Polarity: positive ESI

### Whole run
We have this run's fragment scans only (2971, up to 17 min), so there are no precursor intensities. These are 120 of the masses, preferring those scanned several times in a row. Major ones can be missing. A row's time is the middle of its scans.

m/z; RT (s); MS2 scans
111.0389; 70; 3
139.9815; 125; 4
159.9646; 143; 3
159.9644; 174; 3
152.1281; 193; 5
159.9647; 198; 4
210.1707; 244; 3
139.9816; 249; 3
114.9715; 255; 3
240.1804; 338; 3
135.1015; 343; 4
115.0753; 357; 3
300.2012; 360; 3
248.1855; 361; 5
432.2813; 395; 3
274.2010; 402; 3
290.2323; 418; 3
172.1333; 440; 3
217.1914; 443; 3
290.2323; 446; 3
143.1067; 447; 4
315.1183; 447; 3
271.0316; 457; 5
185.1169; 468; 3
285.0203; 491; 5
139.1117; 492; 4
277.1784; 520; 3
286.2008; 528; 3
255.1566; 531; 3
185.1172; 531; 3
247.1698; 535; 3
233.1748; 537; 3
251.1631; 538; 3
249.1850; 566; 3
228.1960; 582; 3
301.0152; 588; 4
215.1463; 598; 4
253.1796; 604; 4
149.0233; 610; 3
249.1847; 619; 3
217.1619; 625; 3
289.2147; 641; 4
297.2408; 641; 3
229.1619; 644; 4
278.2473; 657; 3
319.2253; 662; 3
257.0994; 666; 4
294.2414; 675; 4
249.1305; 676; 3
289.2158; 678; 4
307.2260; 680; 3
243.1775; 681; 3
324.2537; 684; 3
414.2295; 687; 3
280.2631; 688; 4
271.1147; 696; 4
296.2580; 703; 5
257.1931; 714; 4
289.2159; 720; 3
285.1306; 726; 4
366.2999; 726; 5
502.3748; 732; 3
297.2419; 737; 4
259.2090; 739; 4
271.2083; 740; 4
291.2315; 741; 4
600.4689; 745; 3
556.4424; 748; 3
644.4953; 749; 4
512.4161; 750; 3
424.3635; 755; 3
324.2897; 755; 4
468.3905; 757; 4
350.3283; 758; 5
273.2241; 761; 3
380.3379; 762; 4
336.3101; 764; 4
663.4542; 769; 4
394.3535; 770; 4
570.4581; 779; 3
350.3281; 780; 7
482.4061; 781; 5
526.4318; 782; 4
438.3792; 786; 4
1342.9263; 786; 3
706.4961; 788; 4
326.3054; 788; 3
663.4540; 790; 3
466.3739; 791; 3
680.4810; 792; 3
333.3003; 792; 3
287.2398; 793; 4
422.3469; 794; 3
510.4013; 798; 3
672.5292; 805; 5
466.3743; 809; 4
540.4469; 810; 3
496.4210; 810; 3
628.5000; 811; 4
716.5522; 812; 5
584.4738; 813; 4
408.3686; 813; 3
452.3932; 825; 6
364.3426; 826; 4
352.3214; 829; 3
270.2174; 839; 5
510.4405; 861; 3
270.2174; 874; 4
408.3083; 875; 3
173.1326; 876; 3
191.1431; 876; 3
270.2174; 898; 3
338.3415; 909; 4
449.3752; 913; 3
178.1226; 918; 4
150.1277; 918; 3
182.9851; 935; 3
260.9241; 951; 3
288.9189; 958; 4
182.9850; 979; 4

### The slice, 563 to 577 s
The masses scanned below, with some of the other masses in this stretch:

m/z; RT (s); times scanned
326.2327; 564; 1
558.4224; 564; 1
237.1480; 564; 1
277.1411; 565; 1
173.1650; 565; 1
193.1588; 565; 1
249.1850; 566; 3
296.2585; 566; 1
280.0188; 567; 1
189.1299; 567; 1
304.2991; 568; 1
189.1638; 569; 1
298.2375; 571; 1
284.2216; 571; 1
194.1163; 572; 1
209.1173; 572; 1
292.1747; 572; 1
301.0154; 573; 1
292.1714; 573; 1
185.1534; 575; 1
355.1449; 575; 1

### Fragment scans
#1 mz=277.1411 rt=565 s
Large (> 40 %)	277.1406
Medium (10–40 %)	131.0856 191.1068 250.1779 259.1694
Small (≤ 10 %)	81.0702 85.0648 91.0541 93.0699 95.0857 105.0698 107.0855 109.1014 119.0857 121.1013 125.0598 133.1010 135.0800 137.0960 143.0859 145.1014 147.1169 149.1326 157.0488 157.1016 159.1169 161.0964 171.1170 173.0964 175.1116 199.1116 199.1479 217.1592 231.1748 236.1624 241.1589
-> The ion is C14H22NaO4+. This ion alone may not settle the call.
Assigned peaks:
277.1406 precursor
199.1116 C14H15O+
191.1068 C12H15O2+
175.1116 C12H15O+
173.0964 C12H13O+
171.1170 C13H15+
161.0964 C11H13O+
159.1169 C12H15+
157.1016 C12H13+
157.0488 C7H9O4+
149.1326 C11H17+
147.1169 C11H15+
145.1014 C11H13+
143.0859 C11H11+
137.0960 C9H13O+
135.0800 C9H11O+
133.1010 C10H13+
131.0856 C10H11+
125.0598 C7H9O2+
121.1013 C9H13+
119.0857 C9H11+
109.1014 C8H13+
107.0855 C8H11+
105.0698 C8H9+
95.0857 C7H11+
93.0699 C7H9+
91.0541 C7H7+
85.0648 C5H9O+
81.0702 C6H9+

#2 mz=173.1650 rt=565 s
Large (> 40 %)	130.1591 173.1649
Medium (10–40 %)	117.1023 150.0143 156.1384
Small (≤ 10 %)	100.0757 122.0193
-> Ion C9H21N2O+, likely [M+H]+ of C9H20N2O; structure open.
Assigned peaks:
173.1649 precursor
156.1384 C9H18NO+ loss of NH3
130.1591 C8H20N+ loss of HNCO
117.1023 C5H13N2O+ loss of C4H8
100.0757 C5H10NO+ loss of C4H11N
Ranked candidates for C9H20N2O [M+H]+:
1,1-dibutylurea, CCCCN(CCCC)C(N)=O: 0.46
something else: 0.54

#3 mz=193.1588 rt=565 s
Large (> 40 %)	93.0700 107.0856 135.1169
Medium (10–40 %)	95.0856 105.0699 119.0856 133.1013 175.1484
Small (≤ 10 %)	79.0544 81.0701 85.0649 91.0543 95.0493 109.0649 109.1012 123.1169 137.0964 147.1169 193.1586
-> The ion is C13H21O+. May be an in-source fragment.
Assigned peaks:
193.1586 precursor
175.1484 C13H19+ loss of H2O
147.1169 C11H15+ loss of C2H6O
135.1169 C10H15+ loss of C3H6O
133.1013 C10H13+ loss of C3H8O
123.1169 C9H15+ loss of C4H6O
119.0856 C9H11+ loss of C4H10O
109.1012 C8H13+ loss of C5H8O
107.0856 C8H11+ loss of C5H10O
105.0699 C8H9+ loss of C5H12O
95.0856 C7H11+ loss of C6H10O
93.0700 C7H9+
91.0543 C7H7+
81.0701 C6H9+
79.0544 C6H7+

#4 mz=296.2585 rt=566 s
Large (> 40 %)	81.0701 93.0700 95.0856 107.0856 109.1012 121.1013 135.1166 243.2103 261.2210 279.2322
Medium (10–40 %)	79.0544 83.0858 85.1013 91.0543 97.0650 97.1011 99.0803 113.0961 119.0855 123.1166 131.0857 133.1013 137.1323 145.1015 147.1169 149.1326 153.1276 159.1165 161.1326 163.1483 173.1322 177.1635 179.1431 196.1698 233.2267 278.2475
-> The ion is C18H34NO2+.
Assigned peaks:
279.2322 C18H31O2+ loss of NH3
278.2475 C18H32NO+ loss of H2O
261.2210 C18H29O+ loss of H2O + NH3
243.2103 C18H27+ loss of 2 H2O + NH3
233.2267 C17H29+ loss of CH5NO2
196.1698 C12H22NO+
179.1431 C12H19O+
177.1635 C13H21+
163.1483 C12H19+
161.1326 C12H17+
159.1165 C12H15+
153.1276 C10H17O+
149.1326 C11H17+
147.1169 C11H15+
145.1015 C11H13+
137.1323 C10H17+
135.1166 C10H15+
133.1013 C10H13+
131.0857 C10H11+
123.1166 C9H15+
121.1013 C9H13+
119.0855 C9H11+
113.0961 C7H13O+
109.1012 C8H13+
107.0856 C8H11+
99.0803 C6H11O+
97.1011 C7H13+
97.0650 C6H9O+
95.0856 C7H11+
93.0700 C7H9+
91.0543 C7H7+
85.1013 C6H13+
83.0858 C6H11+
81.0701 C6H9+
79.0544 C6H7+

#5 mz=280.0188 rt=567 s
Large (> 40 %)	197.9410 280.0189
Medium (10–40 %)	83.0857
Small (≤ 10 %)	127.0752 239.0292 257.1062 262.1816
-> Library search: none. Ranked ion formulas (unconfirmed): C13H11ClNO2S+ 0.53. The first would be C13H10ClNO2S as [M+H]+.

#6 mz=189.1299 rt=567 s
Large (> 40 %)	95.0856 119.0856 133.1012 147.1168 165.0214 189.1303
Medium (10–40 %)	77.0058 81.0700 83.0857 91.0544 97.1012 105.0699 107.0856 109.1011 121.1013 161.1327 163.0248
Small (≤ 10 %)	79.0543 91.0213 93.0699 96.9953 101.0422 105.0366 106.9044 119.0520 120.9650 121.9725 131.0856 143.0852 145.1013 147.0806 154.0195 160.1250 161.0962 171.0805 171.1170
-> The ion is C10H21OS+. A better scan would help confirm this.

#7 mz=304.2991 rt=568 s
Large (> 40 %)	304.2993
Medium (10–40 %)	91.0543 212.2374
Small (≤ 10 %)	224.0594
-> The ion is C21H38N+.
Assigned peaks:
304.2993 precursor
212.2374 C14H30N+ loss of C7H8
91.0543 C7H7+

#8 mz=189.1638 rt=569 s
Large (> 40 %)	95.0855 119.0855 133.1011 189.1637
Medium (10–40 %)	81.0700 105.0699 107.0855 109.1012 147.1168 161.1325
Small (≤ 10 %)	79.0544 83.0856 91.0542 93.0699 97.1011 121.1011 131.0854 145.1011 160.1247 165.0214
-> The ion is C14H21+.
Assigned peaks:
189.1637 precursor
161.1325 C12H17+ loss of C2H4
147.1168 C11H15+ loss of C3H6
133.1011 C10H13+ loss of C4H8
121.1011 C9H13+ loss of C5H8
119.0855 C9H11+ loss of C5H10
109.1012 C8H13+ loss of C6H8
107.0855 C8H11+ loss of C6H10
105.0699 C8H9+ loss of C6H12
97.1011 C7H13+ loss of C7H8
95.0855 C7H11+ loss of C7H10
93.0699 C7H9+ loss of C7H12
91.0542 C7H7+ loss of C7H14
83.0856 C6H11+
81.0700 C6H9+
79.0544 C6H7+

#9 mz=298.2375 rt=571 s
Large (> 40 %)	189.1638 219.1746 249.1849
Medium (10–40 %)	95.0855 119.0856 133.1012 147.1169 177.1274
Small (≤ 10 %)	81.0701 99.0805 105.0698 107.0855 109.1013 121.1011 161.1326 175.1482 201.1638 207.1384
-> Ion C17H32NO3+, likely [M+NH4]+ of C17H28O3; structure open.
Assigned peaks:
249.1849 C16H25O2+
219.1746 C15H23O+
189.1638 C14H21+
161.1326 C12H17+
147.1169 C11H15+
133.1012 C10H13+
119.0856 C9H11+
107.0855 C8H11+
99.0805 C6H11O+
95.0855 C7H11+
81.0701 C6H9+

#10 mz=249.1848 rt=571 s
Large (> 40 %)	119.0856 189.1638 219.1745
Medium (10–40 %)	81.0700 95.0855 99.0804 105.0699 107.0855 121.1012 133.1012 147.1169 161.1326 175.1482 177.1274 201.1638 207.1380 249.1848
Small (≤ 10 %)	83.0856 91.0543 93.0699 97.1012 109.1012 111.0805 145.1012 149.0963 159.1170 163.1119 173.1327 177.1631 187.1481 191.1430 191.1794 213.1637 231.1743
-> The ion is C16H25O2+.
Assigned peaks:
249.1848 precursor
219.1745 C15H23O+ loss of CH2O
213.1637 C16H21+ loss of 2 H2O
207.1380 C13H19O2+ loss of C3H6
201.1638 C15H21+ loss of CH4O2
189.1638 C14H21+ loss of C2H4O2
177.1631 C13H21+ loss of C3H4O2
177.1274 C12H17O+ loss of C4H8O
175.1482 C13H19+ loss of C3H6O2
161.1326 C12H17+ loss of C4H8O2
159.1170 C12H15+ loss of C4H10O2
147.1169 C11H15+
145.1012 C11H13+
133.1012 C10H13+
121.1012 C9H13+
119.0856 C9H11+
109.1012 C8H13+
107.0855 C8H11+
105.0699 C8H9+
99.0804 C6H11O+
95.0855 C7H11+
93.0699 C7H9+
81.0700 C6H9+

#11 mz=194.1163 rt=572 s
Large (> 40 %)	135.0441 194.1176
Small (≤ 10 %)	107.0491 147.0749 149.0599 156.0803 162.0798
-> Ion formula probably C11H16NO2+. A better scan would help confirm this.
Assigned peaks:
194.1176 precursor
135.0441 C8H7O2+ loss of C3H9N
107.0491 C7H7O+ loss of C4H9NO

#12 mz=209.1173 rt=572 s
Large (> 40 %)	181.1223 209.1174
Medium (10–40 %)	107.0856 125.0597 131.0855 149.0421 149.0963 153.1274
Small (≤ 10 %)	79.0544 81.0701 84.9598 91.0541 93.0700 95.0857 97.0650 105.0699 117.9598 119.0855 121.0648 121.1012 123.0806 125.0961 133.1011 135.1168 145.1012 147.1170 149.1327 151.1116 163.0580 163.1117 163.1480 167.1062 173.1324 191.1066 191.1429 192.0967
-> The ion is C12H17O3+.
Assigned peaks:
209.1174 precursor
191.1066 C12H15O2+ loss of H2O
181.1223 C11H17O2+ loss of CO
167.1062 C10H15O2+ loss of C2H2O
163.1117 C11H15O+ loss of CH2O2
153.1274 C10H17O+ loss of C2O2
151.1116 C10H15O+ loss of C2H2O2
149.0963 C10H13O+ loss of C2H4O2
147.1170 C11H15+ loss of CH2O3
145.1012 C11H13+ loss of CH2O2 + H2O
135.1168 C10H15+ loss of C2H2O3
133.1011 C10H13+ loss of C2H4O3
131.0855 C10H11+ loss of C2H6O3
125.0961 C8H13O+ loss of C4H4O2
125.0597 C7H9O2+ loss of C5H8O
123.0806 C8H11O+ loss of C4H6O2
121.1012 C9H13+ loss of C3H4O3
121.0648 C8H9O+ loss of C4H8O2
119.0855 C9H11+ loss of C3H6O3
107.0856 C8H11+
105.0699 C8H9+
97.0650 C6H9O+
95.0857 C7H11+
93.0700 C7H9+
91.0541 C7H7+
81.0701 C6H9+
79.0544 C6H7+

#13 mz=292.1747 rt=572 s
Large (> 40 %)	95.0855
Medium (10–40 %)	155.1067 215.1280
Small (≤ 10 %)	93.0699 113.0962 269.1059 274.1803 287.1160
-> Ion C13H26NO6+, likely [M+NH4]+ of C13H22O6; structure open. Likely class: Carboxylic acids and derivatives.
Assigned peaks:
215.1280 C11H19O4+ loss of C2H7NO2
155.1067 C9H15O2+
95.0855 C7H11+

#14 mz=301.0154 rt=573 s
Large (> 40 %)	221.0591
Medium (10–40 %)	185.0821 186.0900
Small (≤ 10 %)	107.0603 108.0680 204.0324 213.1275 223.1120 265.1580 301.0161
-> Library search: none. Ranked ion formulas (unconfirmed): C10H10ClN4O3S+ 0.26. Losses from the precursor: SO3 to 221.0591.

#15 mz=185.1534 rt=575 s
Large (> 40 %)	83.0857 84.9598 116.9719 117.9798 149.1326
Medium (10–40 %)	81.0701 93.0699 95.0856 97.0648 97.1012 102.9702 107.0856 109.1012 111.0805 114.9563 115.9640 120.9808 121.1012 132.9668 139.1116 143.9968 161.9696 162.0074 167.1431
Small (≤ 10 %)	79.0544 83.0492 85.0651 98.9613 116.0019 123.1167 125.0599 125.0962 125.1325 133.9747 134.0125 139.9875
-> Ion C11H21O2+, likely [M+H]+ of C11H20O2; structure open.
Assigned peaks:
167.1431 C11H19O+ loss of H2O
149.1326 C11H17+ loss of 2 H2O
139.1116 C9H15O+ loss of C2H6O
125.1325 C9H17+ loss of C2H4O2
125.0962 C8H13O+ loss of C3H8O
123.1167 C9H15+ loss of C2H6O2
121.1012 C9H13+
111.0805 C7H11O+ loss of C4H10O
109.1012 C8H13+ loss of C3H8O2
107.0856 C8H11+
97.1012 C7H13+ loss of C4H8O2
97.0648 C6H9O+ loss of C5H12O
95.0856 C7H11+ loss of C4H10O2
93.0699 C7H9+
85.0651 C5H9O+
83.0857 C6H11+
83.0492 C5H7O+
81.0701 C6H9+
79.0544 C6H7+

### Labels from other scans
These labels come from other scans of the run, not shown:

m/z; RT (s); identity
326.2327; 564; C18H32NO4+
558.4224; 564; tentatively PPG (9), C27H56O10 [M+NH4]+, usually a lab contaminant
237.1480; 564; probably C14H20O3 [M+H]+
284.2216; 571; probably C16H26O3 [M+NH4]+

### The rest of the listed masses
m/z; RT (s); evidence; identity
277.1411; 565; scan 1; probably C14H22NaO4+
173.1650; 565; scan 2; probably C9H20N2O [M+H]+
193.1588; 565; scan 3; C13H21O+
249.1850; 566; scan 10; C16H25O2+
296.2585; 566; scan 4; C18H34NO2+
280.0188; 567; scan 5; unknown
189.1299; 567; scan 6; probably C10H21OS+
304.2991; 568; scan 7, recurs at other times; C21H38N+ (perhaps background, or a peak's tail)
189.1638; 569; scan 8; C14H21+
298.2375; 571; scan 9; probably C17H28O3 [M+NH4]+
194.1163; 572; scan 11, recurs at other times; tentatively C11H16NO2+ (perhaps background, or a peak's tail)
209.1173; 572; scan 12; C12H17O3+
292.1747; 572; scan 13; probably C13H22O6 [M+NH4]+
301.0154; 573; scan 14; unknown
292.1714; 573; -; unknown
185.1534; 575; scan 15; probably C11H20O2 [M+H]+
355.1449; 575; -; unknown